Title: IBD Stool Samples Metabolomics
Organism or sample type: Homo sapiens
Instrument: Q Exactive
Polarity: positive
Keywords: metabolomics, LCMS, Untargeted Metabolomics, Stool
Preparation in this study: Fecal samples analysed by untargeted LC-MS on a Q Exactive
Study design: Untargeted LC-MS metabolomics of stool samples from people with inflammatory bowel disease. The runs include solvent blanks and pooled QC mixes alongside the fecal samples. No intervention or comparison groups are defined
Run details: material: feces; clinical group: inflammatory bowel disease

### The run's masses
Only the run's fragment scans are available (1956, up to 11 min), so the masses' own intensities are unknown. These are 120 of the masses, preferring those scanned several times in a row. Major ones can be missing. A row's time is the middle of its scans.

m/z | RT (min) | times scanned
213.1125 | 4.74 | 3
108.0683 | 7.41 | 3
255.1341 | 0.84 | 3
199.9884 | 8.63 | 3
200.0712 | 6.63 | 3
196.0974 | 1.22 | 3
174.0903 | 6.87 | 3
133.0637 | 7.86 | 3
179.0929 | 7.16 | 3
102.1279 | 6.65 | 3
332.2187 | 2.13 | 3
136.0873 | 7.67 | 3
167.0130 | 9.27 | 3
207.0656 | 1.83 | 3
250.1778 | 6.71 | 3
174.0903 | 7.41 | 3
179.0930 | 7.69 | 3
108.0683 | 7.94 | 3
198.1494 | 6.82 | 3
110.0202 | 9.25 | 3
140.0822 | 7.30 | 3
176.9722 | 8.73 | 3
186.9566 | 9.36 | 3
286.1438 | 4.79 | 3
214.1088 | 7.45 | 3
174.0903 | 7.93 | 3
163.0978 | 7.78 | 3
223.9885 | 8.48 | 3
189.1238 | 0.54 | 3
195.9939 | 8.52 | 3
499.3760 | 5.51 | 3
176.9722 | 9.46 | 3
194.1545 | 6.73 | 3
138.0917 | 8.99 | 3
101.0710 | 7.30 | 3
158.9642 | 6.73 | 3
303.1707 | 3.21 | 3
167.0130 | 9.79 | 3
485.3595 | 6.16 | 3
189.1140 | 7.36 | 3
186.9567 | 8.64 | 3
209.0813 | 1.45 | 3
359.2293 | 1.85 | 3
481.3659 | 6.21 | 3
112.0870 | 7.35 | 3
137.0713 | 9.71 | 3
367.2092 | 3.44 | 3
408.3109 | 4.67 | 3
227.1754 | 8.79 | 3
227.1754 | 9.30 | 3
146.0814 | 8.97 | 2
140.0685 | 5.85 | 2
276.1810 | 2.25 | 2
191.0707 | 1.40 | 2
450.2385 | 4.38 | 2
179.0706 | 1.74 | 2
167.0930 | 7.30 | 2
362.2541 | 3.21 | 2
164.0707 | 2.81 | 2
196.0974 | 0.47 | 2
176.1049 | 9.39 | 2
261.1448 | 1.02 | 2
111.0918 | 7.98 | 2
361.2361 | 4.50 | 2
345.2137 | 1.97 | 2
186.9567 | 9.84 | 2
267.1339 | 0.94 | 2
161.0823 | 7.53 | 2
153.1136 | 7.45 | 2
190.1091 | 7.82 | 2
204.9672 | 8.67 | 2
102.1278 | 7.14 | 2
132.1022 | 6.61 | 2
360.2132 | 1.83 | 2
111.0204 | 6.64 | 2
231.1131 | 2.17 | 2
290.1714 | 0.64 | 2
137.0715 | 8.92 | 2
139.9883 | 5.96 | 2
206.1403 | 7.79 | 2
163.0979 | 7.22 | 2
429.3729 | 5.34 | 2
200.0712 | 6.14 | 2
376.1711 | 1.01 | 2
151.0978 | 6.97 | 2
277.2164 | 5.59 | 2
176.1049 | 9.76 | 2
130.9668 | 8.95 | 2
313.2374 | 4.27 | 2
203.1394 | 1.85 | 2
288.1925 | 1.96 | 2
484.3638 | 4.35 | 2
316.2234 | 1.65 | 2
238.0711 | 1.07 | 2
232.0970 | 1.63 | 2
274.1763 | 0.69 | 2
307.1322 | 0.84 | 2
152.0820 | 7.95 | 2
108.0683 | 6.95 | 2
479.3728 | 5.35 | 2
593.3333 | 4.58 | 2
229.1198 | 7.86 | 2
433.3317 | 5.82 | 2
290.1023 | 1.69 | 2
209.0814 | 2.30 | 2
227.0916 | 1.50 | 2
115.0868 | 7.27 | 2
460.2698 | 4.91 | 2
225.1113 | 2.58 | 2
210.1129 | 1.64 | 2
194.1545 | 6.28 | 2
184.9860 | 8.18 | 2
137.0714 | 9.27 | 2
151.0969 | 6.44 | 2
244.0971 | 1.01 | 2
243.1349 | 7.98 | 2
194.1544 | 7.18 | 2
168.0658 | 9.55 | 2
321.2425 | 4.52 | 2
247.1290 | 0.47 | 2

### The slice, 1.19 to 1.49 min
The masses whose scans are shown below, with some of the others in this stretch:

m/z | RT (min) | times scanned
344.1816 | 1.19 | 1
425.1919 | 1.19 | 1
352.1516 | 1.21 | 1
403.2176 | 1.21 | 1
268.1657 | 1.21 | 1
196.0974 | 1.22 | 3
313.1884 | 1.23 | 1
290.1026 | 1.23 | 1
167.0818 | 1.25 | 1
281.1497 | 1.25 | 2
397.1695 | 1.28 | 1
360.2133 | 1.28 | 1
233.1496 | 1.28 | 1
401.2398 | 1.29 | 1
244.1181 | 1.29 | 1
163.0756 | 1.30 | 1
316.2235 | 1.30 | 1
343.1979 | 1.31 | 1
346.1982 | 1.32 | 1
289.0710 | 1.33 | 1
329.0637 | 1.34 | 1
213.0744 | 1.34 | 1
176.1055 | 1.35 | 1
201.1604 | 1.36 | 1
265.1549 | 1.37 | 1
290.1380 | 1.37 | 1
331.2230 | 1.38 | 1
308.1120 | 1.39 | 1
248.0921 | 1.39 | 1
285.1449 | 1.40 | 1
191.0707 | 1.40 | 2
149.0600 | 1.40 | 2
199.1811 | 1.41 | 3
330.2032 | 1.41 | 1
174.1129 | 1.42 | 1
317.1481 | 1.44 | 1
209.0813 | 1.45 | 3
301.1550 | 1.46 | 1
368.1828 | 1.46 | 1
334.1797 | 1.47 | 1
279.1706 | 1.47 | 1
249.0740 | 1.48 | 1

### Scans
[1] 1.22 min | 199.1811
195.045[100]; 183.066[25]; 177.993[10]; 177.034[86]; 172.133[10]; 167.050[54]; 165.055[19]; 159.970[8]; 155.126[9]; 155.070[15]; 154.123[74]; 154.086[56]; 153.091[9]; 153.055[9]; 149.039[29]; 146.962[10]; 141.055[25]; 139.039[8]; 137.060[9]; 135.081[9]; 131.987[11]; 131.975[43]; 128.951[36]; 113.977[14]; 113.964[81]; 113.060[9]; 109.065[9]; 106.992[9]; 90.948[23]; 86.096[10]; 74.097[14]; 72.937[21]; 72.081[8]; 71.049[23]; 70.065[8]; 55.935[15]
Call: Losses from the precursor: C2H7N to 154.123. Fragments with one fitting formula: 154.123 C9H16NO+, 86.096 C5H12N+, 74.097 C4H12N+, 72.081 C4H10N+, 71.049 C4H7O+, 70.065 C4H8N+. No confident formula. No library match.

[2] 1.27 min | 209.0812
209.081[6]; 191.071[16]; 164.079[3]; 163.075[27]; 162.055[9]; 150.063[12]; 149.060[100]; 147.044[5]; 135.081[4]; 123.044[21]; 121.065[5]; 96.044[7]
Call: The ion is C11H13O4+.
Fragment ions: 209.081 C11H13O4+ (precursor); 191.071 C11H11O3+ (loss of H2O); 163.075 C10H11O2+ (loss of CH2O2); 149.060 C9H9O2+ (loss of C2H4O2); 147.044 C9H7O2+ (loss of C2H6O2); 123.044 C7H7O2+ (loss of C4H6O2); 121.065 C8H9O+ (loss of C3H4O3)

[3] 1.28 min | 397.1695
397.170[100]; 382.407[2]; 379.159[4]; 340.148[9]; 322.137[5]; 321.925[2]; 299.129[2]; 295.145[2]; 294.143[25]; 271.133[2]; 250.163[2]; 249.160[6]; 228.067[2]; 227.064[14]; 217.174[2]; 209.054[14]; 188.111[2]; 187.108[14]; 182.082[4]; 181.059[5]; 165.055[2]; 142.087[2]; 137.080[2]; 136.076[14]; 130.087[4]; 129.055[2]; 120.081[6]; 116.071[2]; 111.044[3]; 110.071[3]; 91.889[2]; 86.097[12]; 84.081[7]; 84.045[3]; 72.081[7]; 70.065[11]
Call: Likely formula C15H26N4O7 ([M+Na]+, ion C15H26N4NaO7+).
Fragment ions: 397.170 C15H26N4NaO7+ (precursor); 379.159 C15H24N4NaO6+ (loss of H2O); 340.148 C13H23N3NaO6+ (loss of C2H3NO); 322.137 C13H21N3NaO5+ (loss of C2H5NO2); 294.143 C12H21N3NaO4+ (loss of C3H5NO3); 249.160 C14H21N2O2+ (loss of CH5N2NaO5); 227.064 C7H12N2NaO5+ (loss of C8H14N2O2); 209.054 C7H10N2NaO4+ (loss of C8H16N2O3); 187.108 C8H15N2O3+; 182.082 C9H12NO3+; 181.059 C6H10N2NaO3+; 165.055 C9H9O3+; 142.087 C7H12NO2+; 136.076 C8H10NO+; 130.087 C6H12NO2+; 129.055 C6H9O3+; 120.081 C8H10N+; 116.071 C5H10NO2+; 111.044 C6H7O2+; 110.071 C5H8N3+; 86.097 C5H12N+; 84.081 C5H10N+; 84.045 C4H6NO+; 72.081 C4H10N+; 70.065 C4H8N+

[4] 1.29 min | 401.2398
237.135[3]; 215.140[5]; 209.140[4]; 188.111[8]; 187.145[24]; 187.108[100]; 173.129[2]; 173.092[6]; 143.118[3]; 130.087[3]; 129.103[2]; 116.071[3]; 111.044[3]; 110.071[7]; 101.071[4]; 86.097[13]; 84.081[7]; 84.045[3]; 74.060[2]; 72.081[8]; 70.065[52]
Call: Likely formula C18H32N4O6 ([M+H]+, ion C18H33N4O6+). Likely class: Polypeptides.
Structure candidates for C18H32N4O6 [M+H]+, most likely first: CCC(C)C(NC(=O)C(N)C(C)O)C(=O)N1CCCC1C(=O)NC(C)C(=O)O (in silico), p=0.08; CC(C)CC(NC(=O)C(N)C(C)O)C(=O)N1CCCC1C(=O)NC(C)C(=O)O (in silico), p=0.06; other, p=0.86
Fragment ions: 215.140 C10H19N2O3+ (loss of C8H14N2O3); 187.145 C9H19N2O2+; 187.108 C8H15N2O3+; 173.092 C7H13N2O3+; 110.071 C5H8N3+; 86.097 C5H12N+; 84.081 C5H10N+; 72.081 C4H10N+; 70.065 C4H8N+

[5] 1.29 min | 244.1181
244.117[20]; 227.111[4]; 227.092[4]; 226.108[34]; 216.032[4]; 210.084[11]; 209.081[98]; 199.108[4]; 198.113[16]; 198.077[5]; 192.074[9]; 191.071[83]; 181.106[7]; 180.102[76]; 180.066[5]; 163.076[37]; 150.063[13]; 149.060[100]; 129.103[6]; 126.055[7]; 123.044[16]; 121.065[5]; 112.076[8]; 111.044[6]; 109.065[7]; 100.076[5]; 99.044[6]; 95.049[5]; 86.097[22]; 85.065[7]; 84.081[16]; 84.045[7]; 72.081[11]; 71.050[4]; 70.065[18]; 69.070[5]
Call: The ion is C11H18NO5+.
Fragment ions: 244.117 C11H18NO5+ (precursor); 227.092 C11H15O5+ (loss of NH3); 226.108 C11H16NO4+ (loss of H2O); 209.081 C11H13O4+ (loss of H2O + NH3); 198.113 C10H16NO3+ (loss of CH2O2); 198.077 C9H12NO4+ (loss of C2H6O); 191.071 C11H11O3+ (loss of 2 H2O + NH3); 180.102 C10H14NO2+ (loss of CH2O2 + H2O); 180.066 C9H10NO3+; 163.076 C10H11O2+; 149.060 C9H9O2+; 123.044 C7H7O2+ (loss of C4H11NO3); 121.065 C8H9O+ (loss of C3H9NO4); 111.044 C6H7O2+ (loss of C5H11NO3); 109.065 C7H9O+ (loss of C4H9NO4); 99.044 C5H7O2+ (loss of C6H11NO3); 95.049 C6H7O+ (loss of C5H11NO4); 85.065 C5H9O+ (loss of C6H9NO4); 71.050 C4H7O+ (loss of C7H11NO4); 69.070 C5H9+ (loss of C6H9NO5)

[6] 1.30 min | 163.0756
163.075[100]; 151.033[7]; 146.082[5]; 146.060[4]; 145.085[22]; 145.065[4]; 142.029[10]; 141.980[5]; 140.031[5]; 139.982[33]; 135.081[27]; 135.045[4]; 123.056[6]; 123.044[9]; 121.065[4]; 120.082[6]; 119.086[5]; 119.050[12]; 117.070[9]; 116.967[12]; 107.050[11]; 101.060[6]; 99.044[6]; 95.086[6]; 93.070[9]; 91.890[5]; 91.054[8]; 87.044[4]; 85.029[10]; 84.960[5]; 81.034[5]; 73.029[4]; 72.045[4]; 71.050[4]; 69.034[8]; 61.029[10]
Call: Losses from the precursor: CO to 135.081, CO2 to 119.086, CH2O2 to 117.070, C6H6 to 85.029. Fragments with one fitting formula: 135.081 C9H11O+, 123.056 C6H7N2O+, 123.044 C7H7O2+, 121.065 C8H9O+, 119.086 C9H11+, 117.070 C9H9+, 107.050 C7H7O+, 93.070 C7H9+, 91.054 C7H7+, 85.029 C4H5O2+, 81.034 C5H5O+, 71.050 C4H7O+, 69.034 C4H5O+. Commonly read as 91.054 (benzyl or tropylium), though other structures fit. No confident formula. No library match.

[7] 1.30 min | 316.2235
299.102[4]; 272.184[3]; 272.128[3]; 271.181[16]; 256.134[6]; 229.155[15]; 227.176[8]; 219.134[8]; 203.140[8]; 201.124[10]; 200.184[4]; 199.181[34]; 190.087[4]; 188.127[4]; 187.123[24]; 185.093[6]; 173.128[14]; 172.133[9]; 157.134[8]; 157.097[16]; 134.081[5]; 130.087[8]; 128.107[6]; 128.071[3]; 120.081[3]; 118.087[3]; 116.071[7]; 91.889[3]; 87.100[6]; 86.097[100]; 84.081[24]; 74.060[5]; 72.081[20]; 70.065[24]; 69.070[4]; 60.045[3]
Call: Likely formula C15H29N3O4 ([M+H]+, ion C15H30N3O4+).
Structure candidates for C15H29N3O4 [M+H]+, most likely first: Leu-Leu-Ala, CC(C)CC(N)C(=O)NC(CC(C)C)C(=O)NC(C)C(=O)O, p=0.06; Leu-Ala-Ile, CCC(C)C(NC(=O)C(C)NC(=O)C(N)CC(C)C)C(=O)O, p=0.04; other, p=0.90
Fragment ions: 229.155 C11H21N2O3+ (loss of C4H9NO); 227.176 C12H23N2O2+ (loss of C3H7NO2); 219.134 C9H19N2O4+ (loss of C6H11N); 203.140 C9H19N2O3+ (loss of C6H11NO); 201.124 C9H17N2O3+ (loss of C6H13NO); 199.181 C11H23N2O+ (loss of C4H7NO3); 187.123 C12H15N2+; 185.093 C8H13N2O3+ (loss of C7H17NO); 173.128 C8H17N2O2+ (loss of C7H13NO2); 172.133 C9H18NO2+ (loss of C6H12N2O2); 157.134 C8H17N2O+ (loss of C7H13NO3); 157.097 C7H13N2O2+ (loss of C8H17NO2); 134.081 C5H12NO3+ (loss of C10H18N2O); 130.087 C6H12NO2+ (loss of C9H18N2O2); 128.107 C7H14NO+ (loss of C8H16N2O3); 116.071 C5H10NO2+; 86.097 C5H12N+; 84.081 C5H10N+; 74.060 C3H8NO+; 72.081 C4H10N+; 70.065 C4H8N+; 69.070 C5H9+

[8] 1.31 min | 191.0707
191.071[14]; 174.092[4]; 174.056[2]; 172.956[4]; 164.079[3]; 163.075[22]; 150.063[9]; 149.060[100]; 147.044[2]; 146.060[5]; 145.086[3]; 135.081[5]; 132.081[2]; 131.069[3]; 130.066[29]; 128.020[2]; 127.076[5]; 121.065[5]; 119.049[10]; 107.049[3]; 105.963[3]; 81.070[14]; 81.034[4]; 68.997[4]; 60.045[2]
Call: Ion formula probably C11H11O3+.
Fragment ions: 191.071 C11H11O3+ (precursor); 163.075 C10H11O2+ (loss of CO); 149.060 C9H9O2+ (loss of C2H2O); 135.081 C9H11O+ (loss of C2O2); 121.065 C8H9O+ (loss of C3H2O2); 119.049 C8H7O+ (loss of C3H4O2)

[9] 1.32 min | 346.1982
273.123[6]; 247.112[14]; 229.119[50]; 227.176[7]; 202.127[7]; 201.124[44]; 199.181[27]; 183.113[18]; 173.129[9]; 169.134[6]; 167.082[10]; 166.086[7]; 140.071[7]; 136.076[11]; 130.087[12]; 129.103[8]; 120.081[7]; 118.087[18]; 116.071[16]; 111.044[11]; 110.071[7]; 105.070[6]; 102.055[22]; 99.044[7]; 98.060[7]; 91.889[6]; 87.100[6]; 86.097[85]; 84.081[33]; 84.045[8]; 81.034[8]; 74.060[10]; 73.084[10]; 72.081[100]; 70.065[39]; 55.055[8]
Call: Likely formula C15H27N3O6 ([M+H]+, ion C15H28N3O6+).
Fragment ions: 229.119 C10H17N2O4+ (loss of C5H11NO2); 227.176 C12H23N2O2+ (loss of C3H5NO4); 201.124 C9H17N2O3+ (loss of C6H11NO3); 199.181 C11H23N2O+ (loss of C4H5NO5); 183.113 C9H15N2O2+ (loss of C6H13NO4); 173.129 C8H17N2O2+ (loss of C7H11NO4); 169.134 C9H17N2O+ (loss of C6H11NO5); 167.082 C8H11N2O2+ (loss of C7H17NO4); 166.086 C9H12NO2+ (loss of C6H16N2O4); 140.071 C7H10NO2+; 136.076 C8H10NO+; 130.087 C6H12NO2+; 129.103 C6H13N2O+; 120.081 C8H10N+; 118.087 C5H12NO2+; 116.071 C5H10NO2+; 111.044 C6H7O2+; 110.071 C5H8N3+; 105.070 C8H9+; 102.055 C4H8NO2+; 99.044 C5H7O2+; 98.060 C5H8NO+; 86.097 C5H12N+; 84.081 C5H10N+; 84.045 C4H6NO+; 81.034 C5H5O+; 74.060 C3H8NO+; 72.081 C4H10N+; 70.065 C4H8N+; 55.055 C4H7+

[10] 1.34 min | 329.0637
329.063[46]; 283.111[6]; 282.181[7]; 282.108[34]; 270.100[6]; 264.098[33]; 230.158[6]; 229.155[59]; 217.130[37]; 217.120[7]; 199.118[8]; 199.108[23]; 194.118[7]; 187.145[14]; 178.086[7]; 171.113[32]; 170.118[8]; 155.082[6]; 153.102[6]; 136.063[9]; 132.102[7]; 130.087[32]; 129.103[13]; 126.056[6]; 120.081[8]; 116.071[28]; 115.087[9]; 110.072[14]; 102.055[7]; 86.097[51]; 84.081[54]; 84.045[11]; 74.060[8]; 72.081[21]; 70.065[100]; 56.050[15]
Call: Fragments with one fitting formula: 171.113 C8H15N2O2+, 155.082 C7H11N2O2+, 153.102 C8H13N2O+, 132.102 C6H14NO2+, 130.087 C6H12NO2+, 129.103 C6H13N2O+, 126.056 C6H8NO2+, 120.081 C8H10N+, 116.071 C5H10NO2+, 115.087 C5H11N2O+, 110.072 C5H8N3+, 102.055 C4H8NO2+, 86.097 C5H12N+, 84.081 C5H10N+, 84.045 C4H6NO+, 74.060 C3H8NO+, 72.081 C4H10N+, 70.065 C4H8N+, 56.050 C3H6N+. Commonly read as 86.097 (leucine or isoleucine immonium), 84.081 (lysine or pipecolate immonium), 70.065 (proline immonium), though other structures fit. No confident formula. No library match.

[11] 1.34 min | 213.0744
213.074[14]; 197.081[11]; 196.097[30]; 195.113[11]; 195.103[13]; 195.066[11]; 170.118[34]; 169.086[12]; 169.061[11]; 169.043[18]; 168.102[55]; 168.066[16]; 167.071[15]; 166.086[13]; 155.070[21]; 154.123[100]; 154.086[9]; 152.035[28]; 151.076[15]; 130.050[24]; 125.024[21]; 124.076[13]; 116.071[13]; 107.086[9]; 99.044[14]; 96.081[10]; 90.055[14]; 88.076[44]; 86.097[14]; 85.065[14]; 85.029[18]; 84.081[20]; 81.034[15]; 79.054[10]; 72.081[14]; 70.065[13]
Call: Fragments with one fitting formula: 169.086 C9H13O3+, 169.061 C7H9N2O3+, 168.066 C8H10NO3+, 155.070 C8H11O3+, 151.076 C9H11O2+, 125.024 C6H5O3+, 107.086 C8H11+, 99.044 C5H7O2+, 90.055 C3H8NO2+, 85.065 C5H9O+, 85.029 C4H5O2+, 81.034 C5H5O+, 79.054 C6H7+, 70.065 C4H8N+. No confident formula. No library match.

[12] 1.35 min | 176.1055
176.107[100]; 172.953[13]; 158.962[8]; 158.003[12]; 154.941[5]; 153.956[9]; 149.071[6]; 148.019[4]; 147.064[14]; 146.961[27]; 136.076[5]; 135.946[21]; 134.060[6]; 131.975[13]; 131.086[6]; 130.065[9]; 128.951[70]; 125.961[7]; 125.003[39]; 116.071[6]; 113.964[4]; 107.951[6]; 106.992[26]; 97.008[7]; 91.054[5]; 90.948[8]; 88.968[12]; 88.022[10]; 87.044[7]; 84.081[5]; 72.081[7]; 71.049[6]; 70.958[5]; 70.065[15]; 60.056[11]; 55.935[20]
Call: Fragments with one fitting formula: 136.076 C8H10NO+, 131.086 C10H11+, 130.065 C9H8N+, 91.054 C7H7+, 84.081 C5H10N+, 72.081 C4H10N+, 71.049 C4H7O+, 70.065 C4H8N+. Commonly read as 70.065 (proline immonium), though other structures fit. No confident formula. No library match.

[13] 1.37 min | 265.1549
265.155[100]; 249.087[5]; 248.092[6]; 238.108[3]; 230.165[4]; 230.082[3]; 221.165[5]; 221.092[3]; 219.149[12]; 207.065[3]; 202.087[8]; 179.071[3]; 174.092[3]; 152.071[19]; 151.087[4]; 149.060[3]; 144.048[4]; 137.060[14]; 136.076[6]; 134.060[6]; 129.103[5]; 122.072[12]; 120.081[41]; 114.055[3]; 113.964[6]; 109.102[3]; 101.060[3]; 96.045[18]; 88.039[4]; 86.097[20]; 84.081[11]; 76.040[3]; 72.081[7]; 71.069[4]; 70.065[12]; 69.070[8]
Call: The ion is C14H21N2O3+. Likely class: Carboxylic acids and derivatives.
Fragment ions: 265.155 C14H21N2O3+ (precursor); 221.165 C13H21N2O+ (loss of CO2); 221.092 C11H13N2O3+ (loss of C3H8); 219.149 C13H19N2O+ (loss of CH2O2); 202.087 C12H12NO2+; 179.071 C10H11O3+ (loss of C4H10N2); 174.092 C11H12NO+ (loss of C3H9NO2); 152.071 C8H10NO2+ (loss of C6H11NO); 151.087 C8H11N2O+ (loss of C6H10O2); 149.060 C9H9O2+ (loss of C5H12N2O); 137.060 C8H9O2+ (loss of C6H12N2O); 136.076 C8H10NO+ (loss of C6H11NO2); 134.060 C8H8NO+ (loss of C6H13NO2); 129.103 C6H13N2O+ (loss of C8H8O2); 120.081 C8H10N+ (loss of C6H11NO3); 114.055 C5H8NO2+ (loss of C9H13NO); 109.102 C8H13+ (loss of C6H8N2O3); 101.060 C5H9O2+ (loss of C9H12N2O); 96.045 C5H6NO+ (loss of C9H15NO2); 88.039 C3H6NO2+ (loss of C11H15NO); 86.097 C5H12N+ (loss of C9H9NO3); 84.081 C5H10N+ (loss of C9H11NO3); 76.040 C2H6NO2+ (loss of C12H15NO); 72.081 C4H10N+ (loss of C10H11NO3); 70.065 C4H8N+ (loss of C10H13NO3); 69.070 C5H9+ (loss of C9H12N2O3)

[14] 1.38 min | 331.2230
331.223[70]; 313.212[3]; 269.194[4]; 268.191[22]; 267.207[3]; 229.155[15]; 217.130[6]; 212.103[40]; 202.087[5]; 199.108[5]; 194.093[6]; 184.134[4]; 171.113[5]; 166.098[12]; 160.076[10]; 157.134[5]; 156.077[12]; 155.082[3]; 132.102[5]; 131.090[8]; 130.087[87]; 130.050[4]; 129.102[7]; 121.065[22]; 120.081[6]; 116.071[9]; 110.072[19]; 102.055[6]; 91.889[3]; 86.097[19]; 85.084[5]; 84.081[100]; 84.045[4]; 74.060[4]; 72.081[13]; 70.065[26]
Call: Likely formula C16H30N2O5 ([M+H]+, ion C16H31N2O5+). Likely class: Carboxylic acids and derivatives.
Fragment ions: 331.223 C16H31N2O5+ (precursor); 268.191 C15H26NO3+ (loss of CH5NO2); 229.155 C11H21N2O3+ (loss of C5H10O2); 199.108 C9H15N2O3+ (loss of C7H16O2); 171.113 C8H15N2O2+ (loss of C8H16O3); 160.076 C10H10NO+; 157.134 C8H17N2O+ (loss of C8H14O4); 132.102 C6H14NO2+ (loss of C10H17NO3); 130.087 C6H12NO2+; 130.050 C5H8NO3+; 129.102 C6H13N2O+; 121.065 C8H9O+; 120.081 C8H10N+; 116.071 C5H10NO2+; 102.055 C4H8NO2+; 86.097 C5H12N+; 84.081 C5H10N+; 74.060 C3H8NO+; 72.081 C4H10N+; 70.065 C4H8N+

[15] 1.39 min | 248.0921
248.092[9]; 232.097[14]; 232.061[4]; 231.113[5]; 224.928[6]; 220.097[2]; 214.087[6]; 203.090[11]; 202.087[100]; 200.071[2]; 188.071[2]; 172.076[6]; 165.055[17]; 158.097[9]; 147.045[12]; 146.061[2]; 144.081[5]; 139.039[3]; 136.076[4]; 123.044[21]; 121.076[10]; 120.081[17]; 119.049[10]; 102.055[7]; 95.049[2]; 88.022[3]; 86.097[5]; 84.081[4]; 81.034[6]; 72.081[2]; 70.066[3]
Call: Likely formula C13H13NO4 ([M+H]+, ion C13H14NO4+).
Structure candidates for C13H13NO4 [M+H]+, most likely first: 2-(but-2-ynoylamino)-3-(4-hydroxyphenyl)propanoic acid, CC#CC(=O)NC(Cc1ccc(O)cc1)C(=O)O, p=0.38; other, p=0.62
Fragment ions: 248.092 C13H14NO4+ (precursor); 202.087 C12H12NO2+ (loss of CH2O2); 172.076 C11H10NO+ (loss of C2H4O3); 165.055 C9H9O3+ (loss of C4H5NO); 158.097 C11H12N+ (loss of C2H2O4); 147.045 C9H7O2+ (loss of C4H7NO2); 144.081 C10H10N+ (loss of C3H4O4); 123.044 C7H7O2+ (loss of C6H7NO2); 120.081 C8H10N+ (loss of C5H4O4); 119.049 C8H7O+ (loss of C5H7NO3); 102.055 C4H8NO2+ (loss of C9H6O2); 81.034 C5H5O+ (loss of C8H9NO3)

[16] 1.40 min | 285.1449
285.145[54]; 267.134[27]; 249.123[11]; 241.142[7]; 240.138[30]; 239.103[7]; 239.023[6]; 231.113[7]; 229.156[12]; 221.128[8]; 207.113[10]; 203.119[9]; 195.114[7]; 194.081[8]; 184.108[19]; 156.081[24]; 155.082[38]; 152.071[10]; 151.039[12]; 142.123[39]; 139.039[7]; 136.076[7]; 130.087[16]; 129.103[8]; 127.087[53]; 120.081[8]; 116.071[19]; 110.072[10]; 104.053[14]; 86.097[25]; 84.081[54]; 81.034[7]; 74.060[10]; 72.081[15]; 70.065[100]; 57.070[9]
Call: Ion formula probably C13H21N2O5+. Likely class: Carboxylic acids and derivatives.
Fragment ions: 285.145 C13H21N2O5+ (precursor); 267.134 C13H19N2O4+ (loss of H2O); 249.123 C13H17N2O3+ (loss of 2 H2O); 239.103 C11H15N2O4+ (loss of C2H6O); 231.113 C13H15N2O2+ (loss of 3 H2O); 229.156 C11H21N2O3+ (loss of C2O2); 221.128 C12H17N2O2+ (loss of CH2O2 + H2O); 207.113 C11H15N2O2+ (loss of C2H6O3); 203.119 C12H15N2O+; 195.114 C10H15N2O2+ (loss of C3H6O3); 194.081 C10H12NO3+ (loss of C3H9NO2); 156.081 C11H10N+; 155.082 C7H11N2O2+ (loss of C6H10O3); 152.071 C8H10NO2+ (loss of C5H11NO3); 151.039 C8H7O3+ (loss of C5H14N2O2); 142.123 C8H16NO+ (loss of C5H5NO4); 139.039 C7H7O3+ (loss of C6H14N2O2); 136.076 C8H10NO+ (loss of C5H11NO4); 130.087 C6H12NO2+ (loss of C7H9NO3); 129.103 C6H13N2O+ (loss of C7H8O4); 127.087 C6H11N2O+ (loss of C7H10O4); 120.081 C8H10N+ (loss of C5H11NO5); 116.071 C5H10NO2+ (loss of C8H11NO3); 86.097 C5H12N+ (loss of C8H9NO5); 84.081 C5H10N+; 81.034 C5H5O+; 74.060 C3H8NO+; 72.081 C4H10N+; 70.065 C4H8N+; 57.070 C4H9+

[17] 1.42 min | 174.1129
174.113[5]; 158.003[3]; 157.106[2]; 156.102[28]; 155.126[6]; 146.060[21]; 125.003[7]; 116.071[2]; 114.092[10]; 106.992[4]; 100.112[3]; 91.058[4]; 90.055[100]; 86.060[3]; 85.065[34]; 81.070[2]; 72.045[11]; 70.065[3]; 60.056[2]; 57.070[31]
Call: Likely formula C8H15NO3 ([M+H]+, ion C8H16NO3+).
Structure candidates for C8H15NO3 [M+H]+, most likely first: isovalerylalanine, CC(C)CC(=O)NC(C)C(=O)O, p=0.12; 2-(pentanoylamino)propanoic acid, CCCCC(=O)NC(C)C(=O)O (in silico), p=0.03; other, p=0.85
Fragment ions: 174.113 C8H16NO3+ (precursor); 156.102 C8H14NO2+ (loss of H2O); 114.092 C6H12NO+ (loss of C2H4O2); 90.055 C3H8NO2+ (loss of C5H8O); 85.065 C5H9O+ (loss of C3H7NO2); 72.045 C3H6NO+ (loss of C5H10O2); 57.070 C4H9+ (loss of C4H7NO3)

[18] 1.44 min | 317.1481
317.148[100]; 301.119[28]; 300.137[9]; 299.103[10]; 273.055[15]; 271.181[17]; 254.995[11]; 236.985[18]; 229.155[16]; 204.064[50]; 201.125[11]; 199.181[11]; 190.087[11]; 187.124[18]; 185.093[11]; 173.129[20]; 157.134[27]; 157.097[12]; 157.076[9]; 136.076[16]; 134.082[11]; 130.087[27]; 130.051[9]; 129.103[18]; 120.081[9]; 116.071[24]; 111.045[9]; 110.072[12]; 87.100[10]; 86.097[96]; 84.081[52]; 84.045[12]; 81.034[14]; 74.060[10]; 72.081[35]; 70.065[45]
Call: [M+Na]+ of C15H22N2O4; probably H-Leu-Tyr-OH, CC(C)CC(N)C(=O)NC(Cc1ccc(O)cc1)C(=O)O or a near isomer. Likely class: Carboxylic acids and derivatives. This ion alone may not settle the call.
Fragment ions: 317.148 C15H22N2NaO4+ (precursor); 229.155 C11H21N2O3+ (loss of C4HNaO); 204.064 C9H11NNaO3+ (loss of C6H11NO); 201.125 C12H18NaO+ (loss of C3H4N2O3); 190.087 C11H12NO2+ (loss of C4H10NNaO2); 187.124 C12H15N2+ (loss of C3H7NaO4); 173.129 C8H17N2O2+ (loss of C7H5NaO2); 157.134 C8H17N2O+ (loss of C7H5NaO3); 157.097 C7H13N2O2+ (loss of C8H9NaO2); 157.076 C10H9N2+; 136.076 C8H10NO+ (loss of C7H12NNaO3); 134.082 C5H12NO3+ (loss of C10H10NNaO); 130.087 C6H12NO2+ (loss of C9H10NNaO2); 130.051 C5H8NO3+ (loss of C10H14NNaO); 129.103 C6H13N2O+ (loss of C9H9NaO3); 120.081 C8H10N+ (loss of C7H12NNaO4); 116.071 C5H10NO2+; 111.045 C6H7O2+; 86.097 C5H12N+; 84.081 C5H10N+; 84.045 C4H6NO+; 81.034 C5H5O+; 74.060 C3H8NO+; 72.081 C4H10N+; 70.065 C4H8N+

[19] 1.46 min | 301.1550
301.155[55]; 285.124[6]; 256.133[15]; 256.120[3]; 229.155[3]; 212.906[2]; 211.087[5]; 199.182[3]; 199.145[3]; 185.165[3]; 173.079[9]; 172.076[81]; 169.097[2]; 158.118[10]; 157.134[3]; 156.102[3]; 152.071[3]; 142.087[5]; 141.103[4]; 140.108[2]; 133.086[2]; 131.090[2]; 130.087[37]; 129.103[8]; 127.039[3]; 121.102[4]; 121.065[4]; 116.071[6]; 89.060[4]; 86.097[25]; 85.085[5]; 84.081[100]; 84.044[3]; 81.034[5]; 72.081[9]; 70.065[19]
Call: The ion is C17H21N2O3+.
Fragment ions: 301.155 C17H21N2O3+ (precursor); 285.124 C16H17N2O3+ (loss of CH4); 256.133 C16H18NO2+ (loss of CH3NO); 211.087 C13H11N2O+ (loss of C4H10O2); 172.076 C11H10NO+ (loss of C6H11NO2); 158.118 C8H16NO2+ (loss of C9H5NO); 142.087 C7H12NO2+ (loss of C10H9NO); 130.087 C6H12NO2+ (loss of C11H9NO); 129.103 C6H13N2O+ (loss of C11H8O2); 121.102 C9H13+ (loss of C8H8N2O3); 116.071 C5H10NO2+ (loss of C12H11NO); 86.097 C5H12N+; 84.081 C5H10N+; 81.034 C5H5O+; 72.081 C4H10N+; 70.065 C4H8N+

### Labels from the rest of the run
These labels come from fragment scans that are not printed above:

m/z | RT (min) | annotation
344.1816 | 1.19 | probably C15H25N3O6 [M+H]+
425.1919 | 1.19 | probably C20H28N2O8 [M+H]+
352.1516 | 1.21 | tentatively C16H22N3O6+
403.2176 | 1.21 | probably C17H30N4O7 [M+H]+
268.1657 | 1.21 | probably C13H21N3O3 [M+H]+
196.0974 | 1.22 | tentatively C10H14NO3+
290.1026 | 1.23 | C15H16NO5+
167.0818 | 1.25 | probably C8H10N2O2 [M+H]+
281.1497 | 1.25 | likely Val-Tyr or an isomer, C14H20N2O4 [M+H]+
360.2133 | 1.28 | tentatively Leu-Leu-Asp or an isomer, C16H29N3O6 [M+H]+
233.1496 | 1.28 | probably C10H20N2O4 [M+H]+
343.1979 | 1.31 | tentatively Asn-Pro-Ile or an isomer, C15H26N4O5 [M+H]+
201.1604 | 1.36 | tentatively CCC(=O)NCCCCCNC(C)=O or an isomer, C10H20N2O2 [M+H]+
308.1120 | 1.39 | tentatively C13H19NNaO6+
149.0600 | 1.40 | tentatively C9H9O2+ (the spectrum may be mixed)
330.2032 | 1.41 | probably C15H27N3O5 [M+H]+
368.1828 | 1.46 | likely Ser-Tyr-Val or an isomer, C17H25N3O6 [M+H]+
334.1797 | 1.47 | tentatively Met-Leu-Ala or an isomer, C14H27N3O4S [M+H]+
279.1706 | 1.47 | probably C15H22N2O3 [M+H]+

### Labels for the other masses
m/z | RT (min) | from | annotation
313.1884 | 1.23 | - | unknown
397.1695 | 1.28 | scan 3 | probably C15H26N4O7 [M+Na]+
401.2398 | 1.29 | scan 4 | probably C18H32N4O6 [M+H]+
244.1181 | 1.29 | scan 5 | C11H18NO5+
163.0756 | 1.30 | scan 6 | unknown
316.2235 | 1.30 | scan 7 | probably C15H29N3O4 [M+H]+
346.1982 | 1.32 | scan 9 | probably C15H27N3O6 [M+H]+
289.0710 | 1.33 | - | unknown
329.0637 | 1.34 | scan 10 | unknown
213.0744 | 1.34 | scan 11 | unknown
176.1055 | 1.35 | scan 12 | unknown
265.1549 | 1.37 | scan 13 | C14H21N2O3+
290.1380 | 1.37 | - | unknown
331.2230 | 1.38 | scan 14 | probably C16H30N2O5 [M+H]+
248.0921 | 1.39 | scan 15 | probably C13H13NO4 [M+H]+
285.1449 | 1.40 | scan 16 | tentatively C13H21N2O5+
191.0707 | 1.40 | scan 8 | tentatively C11H11O3+
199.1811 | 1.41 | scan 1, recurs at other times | unknown (perhaps background, or a peak's tail)
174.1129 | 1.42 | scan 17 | probably C8H15NO3 [M+H]+
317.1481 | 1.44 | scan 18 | likely H-Leu-Tyr-OH or an isomer, C15H22N2O4 [M+Na]+
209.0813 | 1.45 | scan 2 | C11H13O4+
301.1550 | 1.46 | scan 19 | C17H21N2O3+
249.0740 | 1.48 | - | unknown